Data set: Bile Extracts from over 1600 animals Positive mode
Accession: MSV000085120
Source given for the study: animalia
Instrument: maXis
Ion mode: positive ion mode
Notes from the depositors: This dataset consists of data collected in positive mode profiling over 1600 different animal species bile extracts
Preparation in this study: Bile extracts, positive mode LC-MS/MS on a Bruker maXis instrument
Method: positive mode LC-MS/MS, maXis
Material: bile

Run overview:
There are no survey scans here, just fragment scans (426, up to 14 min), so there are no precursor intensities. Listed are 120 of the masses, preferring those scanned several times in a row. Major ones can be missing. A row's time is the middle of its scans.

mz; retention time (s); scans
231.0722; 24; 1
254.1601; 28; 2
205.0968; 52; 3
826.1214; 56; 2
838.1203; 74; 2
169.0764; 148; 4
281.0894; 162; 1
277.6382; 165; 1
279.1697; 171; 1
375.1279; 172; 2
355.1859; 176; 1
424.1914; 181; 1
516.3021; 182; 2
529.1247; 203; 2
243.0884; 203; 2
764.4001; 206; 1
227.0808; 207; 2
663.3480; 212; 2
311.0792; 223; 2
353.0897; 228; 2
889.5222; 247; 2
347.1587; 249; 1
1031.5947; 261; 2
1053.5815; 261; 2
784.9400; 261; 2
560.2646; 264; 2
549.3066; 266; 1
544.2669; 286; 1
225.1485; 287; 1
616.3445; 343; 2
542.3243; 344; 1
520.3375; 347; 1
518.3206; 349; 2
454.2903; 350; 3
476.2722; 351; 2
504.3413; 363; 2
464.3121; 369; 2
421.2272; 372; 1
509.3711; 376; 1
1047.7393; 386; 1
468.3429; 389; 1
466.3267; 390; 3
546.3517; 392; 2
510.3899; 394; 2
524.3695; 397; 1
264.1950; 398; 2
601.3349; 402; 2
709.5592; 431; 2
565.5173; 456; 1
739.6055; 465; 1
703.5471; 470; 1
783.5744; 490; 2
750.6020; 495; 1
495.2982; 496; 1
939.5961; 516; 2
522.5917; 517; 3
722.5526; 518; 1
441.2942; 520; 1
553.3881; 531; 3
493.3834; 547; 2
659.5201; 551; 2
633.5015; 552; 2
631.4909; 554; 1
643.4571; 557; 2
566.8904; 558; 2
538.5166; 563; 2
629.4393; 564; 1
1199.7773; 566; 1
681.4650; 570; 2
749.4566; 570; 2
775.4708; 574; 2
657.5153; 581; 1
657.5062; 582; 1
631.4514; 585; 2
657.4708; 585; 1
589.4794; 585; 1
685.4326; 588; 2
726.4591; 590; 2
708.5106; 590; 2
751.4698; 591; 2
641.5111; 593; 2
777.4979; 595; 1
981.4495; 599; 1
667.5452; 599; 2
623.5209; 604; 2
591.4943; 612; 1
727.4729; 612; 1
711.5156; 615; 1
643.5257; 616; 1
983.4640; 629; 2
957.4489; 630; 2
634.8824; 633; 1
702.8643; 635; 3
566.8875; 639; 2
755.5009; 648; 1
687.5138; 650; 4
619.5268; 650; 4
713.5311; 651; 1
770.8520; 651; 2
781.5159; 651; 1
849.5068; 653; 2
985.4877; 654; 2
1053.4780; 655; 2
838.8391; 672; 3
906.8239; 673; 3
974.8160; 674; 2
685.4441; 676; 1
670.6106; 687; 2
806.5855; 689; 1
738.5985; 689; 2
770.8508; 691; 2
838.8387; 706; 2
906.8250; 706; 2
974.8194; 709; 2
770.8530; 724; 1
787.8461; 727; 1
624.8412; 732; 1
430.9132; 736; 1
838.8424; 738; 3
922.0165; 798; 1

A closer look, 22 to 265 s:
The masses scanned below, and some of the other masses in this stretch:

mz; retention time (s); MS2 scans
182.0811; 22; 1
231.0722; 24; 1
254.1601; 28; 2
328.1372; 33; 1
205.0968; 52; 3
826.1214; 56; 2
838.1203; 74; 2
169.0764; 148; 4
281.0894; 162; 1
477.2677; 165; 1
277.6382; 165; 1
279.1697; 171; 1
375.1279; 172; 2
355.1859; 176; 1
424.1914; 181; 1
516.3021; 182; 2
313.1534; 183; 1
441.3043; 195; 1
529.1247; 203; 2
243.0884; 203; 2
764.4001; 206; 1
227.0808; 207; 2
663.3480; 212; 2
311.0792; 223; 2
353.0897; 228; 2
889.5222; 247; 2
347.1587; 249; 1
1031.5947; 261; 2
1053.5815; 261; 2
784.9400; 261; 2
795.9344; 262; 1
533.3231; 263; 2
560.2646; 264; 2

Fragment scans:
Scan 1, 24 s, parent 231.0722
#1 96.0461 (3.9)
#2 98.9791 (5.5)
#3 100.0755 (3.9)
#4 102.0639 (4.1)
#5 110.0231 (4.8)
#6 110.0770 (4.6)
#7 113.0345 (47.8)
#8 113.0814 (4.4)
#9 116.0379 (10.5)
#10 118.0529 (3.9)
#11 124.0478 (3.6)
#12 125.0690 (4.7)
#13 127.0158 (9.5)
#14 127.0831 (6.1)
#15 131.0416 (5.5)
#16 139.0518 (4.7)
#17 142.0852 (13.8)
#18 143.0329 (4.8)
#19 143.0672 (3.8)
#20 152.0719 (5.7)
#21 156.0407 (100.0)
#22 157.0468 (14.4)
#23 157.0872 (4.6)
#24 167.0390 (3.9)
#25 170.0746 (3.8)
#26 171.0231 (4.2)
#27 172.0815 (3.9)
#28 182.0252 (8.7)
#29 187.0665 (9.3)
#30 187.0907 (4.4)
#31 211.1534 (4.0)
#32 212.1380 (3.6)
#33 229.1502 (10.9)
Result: Mass differences fit C2H5NO2 to 156.0407. Candidate ion formulas, none certain: C7H11N4O5+ 0.13. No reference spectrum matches.

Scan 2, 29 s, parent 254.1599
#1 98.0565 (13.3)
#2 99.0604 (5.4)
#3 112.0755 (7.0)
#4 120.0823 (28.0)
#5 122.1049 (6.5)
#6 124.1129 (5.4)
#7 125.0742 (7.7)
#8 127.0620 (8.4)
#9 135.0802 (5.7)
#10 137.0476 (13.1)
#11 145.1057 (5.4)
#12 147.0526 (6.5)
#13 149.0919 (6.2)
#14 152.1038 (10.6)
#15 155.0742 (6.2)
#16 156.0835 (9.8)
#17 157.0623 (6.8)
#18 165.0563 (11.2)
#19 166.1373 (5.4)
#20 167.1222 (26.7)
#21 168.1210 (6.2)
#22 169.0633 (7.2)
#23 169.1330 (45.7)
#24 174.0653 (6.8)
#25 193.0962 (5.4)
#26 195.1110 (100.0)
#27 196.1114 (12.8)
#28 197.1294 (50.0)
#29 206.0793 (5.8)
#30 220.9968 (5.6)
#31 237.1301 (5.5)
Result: Tentatively Verpacamide A, NC(N)=NCCCC1NC(=O)C2CCCN2C1=O or a related isomer (C11H19N5O2, [M+H]+).
Fragment ions: m/z 197.1294 C10H17N2O2+ (loss of CH3N3) | m/z 193.0962 C10H13N2O2+ (loss of CH7N3) | m/z 169.1330 C9H17N2O+ (loss of C2H3N3O) | m/z 127.0620 C4H7N4O+ | m/z 124.1129 C8H14N+ | m/z 120.0823 C8H10N+ | m/z 112.0755 C6H10NO+

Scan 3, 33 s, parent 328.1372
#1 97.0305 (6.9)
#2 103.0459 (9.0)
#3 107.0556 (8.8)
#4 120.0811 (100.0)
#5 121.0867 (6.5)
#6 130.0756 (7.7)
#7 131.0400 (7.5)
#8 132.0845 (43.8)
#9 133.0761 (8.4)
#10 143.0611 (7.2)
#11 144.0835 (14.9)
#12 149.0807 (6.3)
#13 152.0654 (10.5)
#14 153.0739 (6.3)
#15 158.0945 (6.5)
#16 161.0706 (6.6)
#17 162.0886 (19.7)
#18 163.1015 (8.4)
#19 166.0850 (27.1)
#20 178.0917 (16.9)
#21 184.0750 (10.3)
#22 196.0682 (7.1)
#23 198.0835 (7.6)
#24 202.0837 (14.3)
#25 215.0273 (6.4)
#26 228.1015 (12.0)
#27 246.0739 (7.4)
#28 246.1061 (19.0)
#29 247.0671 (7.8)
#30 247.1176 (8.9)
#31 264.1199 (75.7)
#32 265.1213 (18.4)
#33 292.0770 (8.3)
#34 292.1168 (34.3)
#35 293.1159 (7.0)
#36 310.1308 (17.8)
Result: Likely formula C15H21NO7 ([M+H]+, ion C15H22NO7+).
Fragment ions: m/z 310.1308 C15H20NO6+ (loss of H2O) | m/z 292.1168 C15H18NO5+ (loss of 2 H2O) | m/z 247.1176 C11H19O6+ (loss of C4H3NO) | m/z 228.1015 C14H14NO2+ | m/z 184.0750 C12H10NO+ | m/z 166.0850 C9H12NO2+ | m/z 153.0739 C5H13O5+ | m/z 149.0807 C6H13O4+ | m/z 120.0811 C8H10N+

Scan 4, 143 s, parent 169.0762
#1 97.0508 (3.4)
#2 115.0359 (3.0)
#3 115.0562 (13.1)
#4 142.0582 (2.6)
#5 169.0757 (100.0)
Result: Likely formula C11H8N2 ([M+H]+, ion C11H9N2+). This scan alone may not settle the call.
Fragment ions: m/z 169.0757 C11H9N2+ (precursor) | m/z 115.0562 C9H7+ (loss of C2H2N2)
Candidates for C11H8N2 [M+H]+, with the chance of each: Norharman, c1ccc2c(c1)[nH]c1cnccc12 (22%) | Carboline, c1ccc2c(c1)[nH]c1ncccc12 (5%) | none of these (73%)

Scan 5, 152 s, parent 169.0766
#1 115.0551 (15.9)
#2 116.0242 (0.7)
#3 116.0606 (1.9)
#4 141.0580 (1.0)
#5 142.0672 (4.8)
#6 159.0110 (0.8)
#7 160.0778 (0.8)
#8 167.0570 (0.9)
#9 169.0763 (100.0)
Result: Tentatively Norharman, c1ccc2c(c1)[nH]c1cnccc12 (C11H8N2, [M+H]+).
Fragment ions: m/z 169.0763 C11H9N2+ (precursor) | m/z 115.0551 C9H7+ (loss of C2H2N2)
Candidates for C11H8N2 [M+H]+, with the chance of each: Norharman, c1ccc2c(c1)[nH]c1cnccc12 (53%) | 5-Carboline, c1ccc2c(c1)[nH]c1ccncc12 (4%) | none of these (43%)

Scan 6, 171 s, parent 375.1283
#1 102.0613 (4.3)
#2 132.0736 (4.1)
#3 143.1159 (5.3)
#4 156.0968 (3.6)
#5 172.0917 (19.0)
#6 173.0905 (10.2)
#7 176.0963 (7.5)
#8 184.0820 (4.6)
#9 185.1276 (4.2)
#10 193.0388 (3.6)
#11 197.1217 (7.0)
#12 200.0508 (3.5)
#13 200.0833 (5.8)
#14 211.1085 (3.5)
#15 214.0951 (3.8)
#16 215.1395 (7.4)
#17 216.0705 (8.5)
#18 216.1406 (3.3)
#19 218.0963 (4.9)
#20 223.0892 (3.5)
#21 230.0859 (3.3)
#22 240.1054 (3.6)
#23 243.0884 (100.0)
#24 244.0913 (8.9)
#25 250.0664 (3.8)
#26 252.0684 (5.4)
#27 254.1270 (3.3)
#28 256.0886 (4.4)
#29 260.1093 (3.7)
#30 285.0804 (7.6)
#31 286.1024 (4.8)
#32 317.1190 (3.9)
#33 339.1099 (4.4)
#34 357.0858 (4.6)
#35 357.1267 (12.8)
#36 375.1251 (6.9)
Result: Likely formula C17H18N4O6 ([M+H]+, ion C17H19N4O6+). Class: Pteridines and derivatives. This scan alone may not settle the call.
Fragment ions: m/z 339.1099 C17H15N4O4+ (loss of 2 H2O) | m/z 286.1024 C11H16N3O6+ (loss of C6H3N) | m/z 252.0684 C15H10NO3+ | m/z 243.0884 C12H11N4O2+ | m/z 218.0963 C16H12N+ | m/z 173.0905 C7H13N2O3+
Candidates for C17H18N4O6 [M+H]+, with the chance of each: Cc1cc2nc3c(=O)[nH]c(=O)nc-3n(CC(O)C(O)C(=O)CO)c2cc1C (24%) | Cc1cc2nc3c(=O)[nH]c(=O)nc-3n(CC3OC(O)C(O)C3O)c2cc1C (6%) | none of these (70%)

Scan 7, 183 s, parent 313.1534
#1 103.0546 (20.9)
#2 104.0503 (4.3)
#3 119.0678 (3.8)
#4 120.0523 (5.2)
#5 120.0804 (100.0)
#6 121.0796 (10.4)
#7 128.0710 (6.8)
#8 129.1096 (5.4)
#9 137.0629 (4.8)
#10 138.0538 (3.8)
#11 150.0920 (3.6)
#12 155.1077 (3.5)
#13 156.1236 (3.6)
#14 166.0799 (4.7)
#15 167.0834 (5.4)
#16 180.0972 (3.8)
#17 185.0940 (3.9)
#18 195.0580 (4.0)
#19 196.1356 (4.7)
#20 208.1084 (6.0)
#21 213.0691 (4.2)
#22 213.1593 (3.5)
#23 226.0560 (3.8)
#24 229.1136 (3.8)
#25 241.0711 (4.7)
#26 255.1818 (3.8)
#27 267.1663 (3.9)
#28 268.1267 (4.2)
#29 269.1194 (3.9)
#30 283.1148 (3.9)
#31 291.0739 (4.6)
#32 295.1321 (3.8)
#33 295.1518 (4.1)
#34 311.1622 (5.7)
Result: Tentatively Phe-Phe, NC(Cc1ccccc1)C(=O)NC(Cc1ccccc1)C(=O)O or a related isomer (C18H20N2O3, [M+H]+). Class: Carboxylic acids and derivatives.
Fragment ions: m/z 213.0691 C17H9+ | m/z 167.0834 C8H11N2O2+ | m/z 128.0710 C6H10NO2+ | m/z 120.0804 C8H10N+ | m/z 104.0503 C7H6N+ | m/z 103.0546 C8H7+

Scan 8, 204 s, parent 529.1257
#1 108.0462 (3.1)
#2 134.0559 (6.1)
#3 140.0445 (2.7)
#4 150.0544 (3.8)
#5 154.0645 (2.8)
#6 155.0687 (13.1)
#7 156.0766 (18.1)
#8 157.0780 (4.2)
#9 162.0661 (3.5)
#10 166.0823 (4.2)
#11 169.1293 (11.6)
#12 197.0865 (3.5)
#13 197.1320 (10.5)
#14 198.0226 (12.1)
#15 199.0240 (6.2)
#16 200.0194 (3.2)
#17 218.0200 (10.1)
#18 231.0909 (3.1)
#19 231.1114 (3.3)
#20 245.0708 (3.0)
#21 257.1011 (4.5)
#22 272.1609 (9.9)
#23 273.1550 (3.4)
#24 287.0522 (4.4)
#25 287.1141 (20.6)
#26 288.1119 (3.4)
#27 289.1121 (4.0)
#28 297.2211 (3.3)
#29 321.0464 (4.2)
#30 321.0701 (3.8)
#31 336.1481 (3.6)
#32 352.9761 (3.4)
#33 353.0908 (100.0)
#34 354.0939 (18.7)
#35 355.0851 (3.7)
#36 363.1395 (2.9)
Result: Candidate ion formulas, none certain: C19H26N2NaO14+ 0.15. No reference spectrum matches.

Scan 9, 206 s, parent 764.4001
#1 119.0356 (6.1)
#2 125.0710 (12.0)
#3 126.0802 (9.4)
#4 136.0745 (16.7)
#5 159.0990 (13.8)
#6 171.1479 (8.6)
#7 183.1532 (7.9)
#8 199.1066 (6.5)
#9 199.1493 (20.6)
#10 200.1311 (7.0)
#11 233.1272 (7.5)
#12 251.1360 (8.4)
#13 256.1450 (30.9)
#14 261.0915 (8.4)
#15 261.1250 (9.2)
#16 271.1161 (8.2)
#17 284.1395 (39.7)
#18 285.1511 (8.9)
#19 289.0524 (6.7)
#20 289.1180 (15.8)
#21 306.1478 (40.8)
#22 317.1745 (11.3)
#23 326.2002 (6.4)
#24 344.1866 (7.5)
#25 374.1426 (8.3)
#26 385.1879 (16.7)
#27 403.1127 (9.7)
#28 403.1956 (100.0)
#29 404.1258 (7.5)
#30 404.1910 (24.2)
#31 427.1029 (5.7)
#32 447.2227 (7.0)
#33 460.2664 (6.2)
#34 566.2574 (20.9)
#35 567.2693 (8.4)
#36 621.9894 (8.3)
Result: Likely formula C39H53N7O9 ([M+H]+, ion C39H54N7O9+).
Fragment ions: m/z 284.1395 C16H18N3O2+ | m/z 256.1450 C15H18N3O+ | m/z 251.1360 C8H19N4O5+ | m/z 199.1493 C15H19+ | m/z 199.1066 C9H15N2O3+ | m/z 125.0710 C6H9N2O+
Candidates for C39H53N7O9 [M+H]+, with the chance of each: CC(C)C(N)C(=O)NC(C(=O)NC(Cc1ccc(O)cc1)C(=O)N1CCCC1C(=O)NC(Cc1c[nH]c2ccccc12)C(=O)NC(C(=O)O)C(C)O)C(C)C (40%) | none of these (60%)

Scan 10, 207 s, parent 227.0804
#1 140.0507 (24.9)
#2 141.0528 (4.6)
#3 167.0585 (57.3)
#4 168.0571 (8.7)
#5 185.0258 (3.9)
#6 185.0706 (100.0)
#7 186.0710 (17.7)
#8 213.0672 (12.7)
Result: Likely methyl 9H-pyrido[3,4-b]indole-3-carboxylate, COC(=O)c1cc2c(cn1)[nH]c1ccccc12 (C13H10N2O2, [M+H]+). Class: Indoles and derivatives.
Fragment ions: m/z 213.0672 C12H9N2O2+ (loss of CH2) | m/z 185.0706 C11H9N2O+ (loss of C2H2O) | m/z 167.0585 C11H7N2+ from *c1cc2c(cn1)[nH]c1ccccc12 | m/z 140.0507 C10H6N+ (loss of C3H5NO2)
Candidates for C13H10N2O2 [M+H]+, with the chance of each: methyl 9H-pyrido[3,4-b]indole-3-carboxylate, COC(=O)c1cc2c(cn1)[nH]c1ccccc12 (73%) | COC(=O)c1nccc2c1[nH]c1ccccc12 (8%) | none of these (19%)

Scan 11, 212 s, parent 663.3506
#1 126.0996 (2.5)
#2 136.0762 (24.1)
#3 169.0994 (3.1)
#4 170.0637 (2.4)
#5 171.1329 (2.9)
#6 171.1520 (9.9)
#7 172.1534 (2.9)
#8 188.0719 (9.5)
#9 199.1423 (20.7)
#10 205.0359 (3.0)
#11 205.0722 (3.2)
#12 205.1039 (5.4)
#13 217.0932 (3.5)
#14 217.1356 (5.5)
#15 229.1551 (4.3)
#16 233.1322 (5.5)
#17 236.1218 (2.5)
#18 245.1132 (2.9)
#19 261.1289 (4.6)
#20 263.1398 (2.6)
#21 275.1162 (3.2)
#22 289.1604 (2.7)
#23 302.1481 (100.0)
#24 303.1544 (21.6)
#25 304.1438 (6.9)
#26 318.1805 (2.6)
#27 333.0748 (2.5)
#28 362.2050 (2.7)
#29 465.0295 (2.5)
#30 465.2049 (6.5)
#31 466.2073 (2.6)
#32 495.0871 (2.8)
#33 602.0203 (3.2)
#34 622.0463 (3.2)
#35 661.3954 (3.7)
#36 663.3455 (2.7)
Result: Best ion formula, uncertain: C35H47N6O7+.
Fragment ions: m/z 663.3455 C35H47N6O7+ (precursor) | m/z 233.1322 C18H17+ | m/z 229.1551 C11H21N2O3+ | m/z 217.1356 C13H17N2O+ | m/z 188.0719 C11H10NO2+ | m/z 136.0762 C8H10NO+
Candidates for C35H46N6O7 [M+H]+, with the chance of each: Tynorphin, CC(C)C(N)C(=O)NC(C(=O)NC(Cc1ccc(O)cc1)C(=O)N1CCCC1C(=O)NC(Cc1c[nH]c2ccccc12)C(=O)O)C(C)C (40%) | CC(C)C(NC(=O)C(N)Cc1ccc(O)cc1)C(=O)NC(C(=O)N1CCCC1C(=O)NC(Cc1c[nH]c2ccccc12)C(=O)O)C(C)C (3%) | none of these (57%)

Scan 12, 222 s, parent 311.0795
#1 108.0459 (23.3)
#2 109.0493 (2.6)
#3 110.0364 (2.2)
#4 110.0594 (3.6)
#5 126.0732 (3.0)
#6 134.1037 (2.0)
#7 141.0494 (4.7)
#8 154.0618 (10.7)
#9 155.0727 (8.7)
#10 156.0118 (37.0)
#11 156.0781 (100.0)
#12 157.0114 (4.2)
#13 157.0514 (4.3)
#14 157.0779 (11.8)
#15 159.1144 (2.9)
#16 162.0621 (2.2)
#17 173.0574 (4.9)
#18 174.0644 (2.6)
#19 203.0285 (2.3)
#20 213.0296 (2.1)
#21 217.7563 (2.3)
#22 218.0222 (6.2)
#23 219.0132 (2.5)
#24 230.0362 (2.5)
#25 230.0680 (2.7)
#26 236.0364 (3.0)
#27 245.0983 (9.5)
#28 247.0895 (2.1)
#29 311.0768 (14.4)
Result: Likely Sulfadimethoxine, COc1cc(NS(=O)(=O)c2ccc(N)cc2)nc(OC)n1 (C12H14N4O4S, [M+H]+). Class: Benzene and substituted derivatives.
Fragment ions: m/z 173.0574 C6H9N2O4+ | m/z 156.0118 C6H6NO2S+ from *S(=O)(=O)c1ccc(N)cc1 | m/z 154.0618 C6H8N3O2+ from *Nc1cc(OC)nc(OC)n1 | m/z 141.0494 C6H9N2S+ | m/z 108.0459 C6H6NO+
Candidates for C12H14N4O4S [M+H]+, with the chance of each: Sulfadimethoxine, COc1cc(NS(=O)(=O)c2ccc(N)cc2)nc(OC)n1 (76%) | sulphamoprine, COc1cc(OC)nc(NS(=O)(=O)c2ccc(N)cc2)n1 (9%) | Sulfadoxine, COc1ncnc(NS(=O)(=O)c2ccc(N)cc2)c1OC (5%) | none of these (10%)

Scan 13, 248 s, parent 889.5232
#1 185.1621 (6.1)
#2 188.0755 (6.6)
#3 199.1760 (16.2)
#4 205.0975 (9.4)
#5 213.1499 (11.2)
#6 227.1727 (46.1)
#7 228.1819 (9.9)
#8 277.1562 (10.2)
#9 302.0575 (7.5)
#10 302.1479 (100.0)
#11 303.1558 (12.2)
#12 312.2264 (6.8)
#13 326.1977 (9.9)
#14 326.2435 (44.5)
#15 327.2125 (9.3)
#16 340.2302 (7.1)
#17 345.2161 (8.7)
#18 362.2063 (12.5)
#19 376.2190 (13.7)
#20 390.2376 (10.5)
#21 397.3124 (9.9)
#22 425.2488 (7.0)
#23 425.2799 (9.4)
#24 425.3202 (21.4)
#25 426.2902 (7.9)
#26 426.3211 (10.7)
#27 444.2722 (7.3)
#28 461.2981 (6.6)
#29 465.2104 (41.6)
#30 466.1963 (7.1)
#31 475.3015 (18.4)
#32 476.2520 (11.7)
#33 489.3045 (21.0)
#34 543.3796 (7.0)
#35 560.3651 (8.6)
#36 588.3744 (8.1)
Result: Tentatively CC(C)CC(N)C(=O)NC(CC(C)C)C(=O)NC(C(=O)NC(C(=O)NC(Cc1ccc(O)cc1)C(=O)N1CCCC1C(=O)NC(Cc1c[nH]c2ccccc12)C(=O)O)C(C)C)C(C)C or a related isomer (C47H68N8O9, [M+H]+). Class: Polypeptides. This scan alone may not settle the call.
Fragment ions: m/z 228.1819 C10H22N5O+ | m/z 227.1727 C8H19N8+ | m/z 213.1499 C12H21O3+ | m/z 205.0975 C11H13N2O2+

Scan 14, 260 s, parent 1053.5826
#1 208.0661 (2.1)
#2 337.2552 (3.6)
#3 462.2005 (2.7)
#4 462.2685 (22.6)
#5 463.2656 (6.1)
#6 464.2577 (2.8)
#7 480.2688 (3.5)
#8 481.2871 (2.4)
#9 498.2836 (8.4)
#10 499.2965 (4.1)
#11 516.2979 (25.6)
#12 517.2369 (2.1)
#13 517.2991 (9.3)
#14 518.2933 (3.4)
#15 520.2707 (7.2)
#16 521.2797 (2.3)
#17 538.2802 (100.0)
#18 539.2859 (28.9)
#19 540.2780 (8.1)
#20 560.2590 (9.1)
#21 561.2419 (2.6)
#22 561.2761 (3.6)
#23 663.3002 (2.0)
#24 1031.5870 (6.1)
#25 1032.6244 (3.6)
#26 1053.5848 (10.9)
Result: Composition C52H90N2NaO14S2+; not identified further. Much of the strong signal is not assigned to this ion.

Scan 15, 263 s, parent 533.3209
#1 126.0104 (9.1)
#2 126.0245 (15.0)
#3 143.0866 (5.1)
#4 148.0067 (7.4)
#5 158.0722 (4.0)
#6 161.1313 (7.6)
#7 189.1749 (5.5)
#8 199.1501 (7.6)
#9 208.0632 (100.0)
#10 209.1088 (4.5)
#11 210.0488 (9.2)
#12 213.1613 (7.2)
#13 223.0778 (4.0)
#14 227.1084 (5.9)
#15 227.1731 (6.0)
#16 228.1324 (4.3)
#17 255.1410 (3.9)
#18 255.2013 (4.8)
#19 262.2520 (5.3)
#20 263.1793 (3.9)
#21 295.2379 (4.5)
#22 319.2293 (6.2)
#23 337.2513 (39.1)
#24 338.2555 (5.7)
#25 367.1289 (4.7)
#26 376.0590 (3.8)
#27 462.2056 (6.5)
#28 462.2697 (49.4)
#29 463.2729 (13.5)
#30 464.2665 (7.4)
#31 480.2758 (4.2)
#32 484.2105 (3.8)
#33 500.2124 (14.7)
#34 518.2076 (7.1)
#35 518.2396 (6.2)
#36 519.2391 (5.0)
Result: [M+NH4]+ of C26H45NO7S; probably Taurocholic acid, CC(CCC(=O)NCCS(=O)(=O)O)C1CCC2C3C(O)CC4CC(O)CCC4(C)C3CC(O)C12C or a near isomer. Class: Steroids and steroid derivatives.
Fragment ions: m/z 480.2758 C26H42NO5S+ (loss of 2 H2O + NH3) | m/z 464.2665 C22H42NO7S+ (loss of C4H7N) | m/z 462.2697 C26H40NO4S+ | m/z 295.2379 C17H31N2O2+ | m/z 262.2520 C18H32N+ | m/z 227.1731 C12H23N2O2+ | m/z 213.1613 C11H21N2O2+ | m/z 208.0632 C7H14NO4S+ | m/z 161.1313 C12H17+ | m/z 148.0067 C4H6NO3S+ | m/z 143.0866 C11H11+

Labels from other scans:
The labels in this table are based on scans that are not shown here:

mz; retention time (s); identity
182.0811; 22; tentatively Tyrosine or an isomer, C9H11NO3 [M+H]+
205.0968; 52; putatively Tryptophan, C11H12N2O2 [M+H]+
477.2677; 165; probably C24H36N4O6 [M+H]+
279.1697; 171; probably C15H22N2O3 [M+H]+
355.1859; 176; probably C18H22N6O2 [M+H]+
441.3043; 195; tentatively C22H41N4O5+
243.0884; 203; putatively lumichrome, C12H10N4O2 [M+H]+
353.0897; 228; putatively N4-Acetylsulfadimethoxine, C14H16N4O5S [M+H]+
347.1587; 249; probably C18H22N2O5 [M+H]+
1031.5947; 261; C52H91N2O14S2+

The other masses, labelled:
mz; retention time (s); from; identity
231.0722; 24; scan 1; not assigned
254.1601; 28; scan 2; tentatively Verpacamide A or an isomer, C11H19N5O2 [M+H]+
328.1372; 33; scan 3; probably C15H21NO7 [M+H]+
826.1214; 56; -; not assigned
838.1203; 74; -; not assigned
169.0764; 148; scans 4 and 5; tentatively Norharman, C11H8N2 [M+H]+
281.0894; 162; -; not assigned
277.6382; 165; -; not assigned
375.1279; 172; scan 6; probably C17H18N4O6 [M+H]+
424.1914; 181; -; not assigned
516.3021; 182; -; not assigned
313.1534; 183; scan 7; tentatively Phe-Phe or an isomer, C18H20N2O3 [M+H]+
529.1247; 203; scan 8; not assigned
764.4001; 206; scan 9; probably C39H53N7O9 [M+H]+
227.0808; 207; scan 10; likely methyl 9H-pyrido[3,4-b]indole-3-carboxylate, C13H10N2O2 [M+H]+
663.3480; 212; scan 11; tentatively C35H47N6O7+
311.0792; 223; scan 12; likely Sulfadimethoxine, C12H14N4O4S [M+H]+, often an added standard
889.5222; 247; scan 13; tentatively CC(C)CC(N)C(=O)NC(CC(C)C)C(=O)NC(C(=O)NC(C(=O)NC(Cc1ccc(O)cc1)C(=O)N1CCCC1C(=O)NC(Cc1c[nH]c2ccccc12)C(=O)O)C(C)C)C(C)C or an isomer, C47H68N8O9 [M+H]+
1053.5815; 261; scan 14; probably C52H90N2NaO14S2+ (the spectrum may be mixed)
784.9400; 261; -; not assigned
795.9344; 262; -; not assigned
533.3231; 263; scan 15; likely Taurocholic acid or an isomer, C26H45NO7S [M+NH4]+
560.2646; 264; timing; probably [M+2Na-H]+ of the molecule that gives 533.3231 (likely Taurocholic acid or an isomer)

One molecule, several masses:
- At 263 s, 2 masses probably come from one molecule, likely Taurocholic acid or an isomer (C26H45NO7S): 533.3231 [M+NH4]+ and 560.2646 [M+2Na-H]+.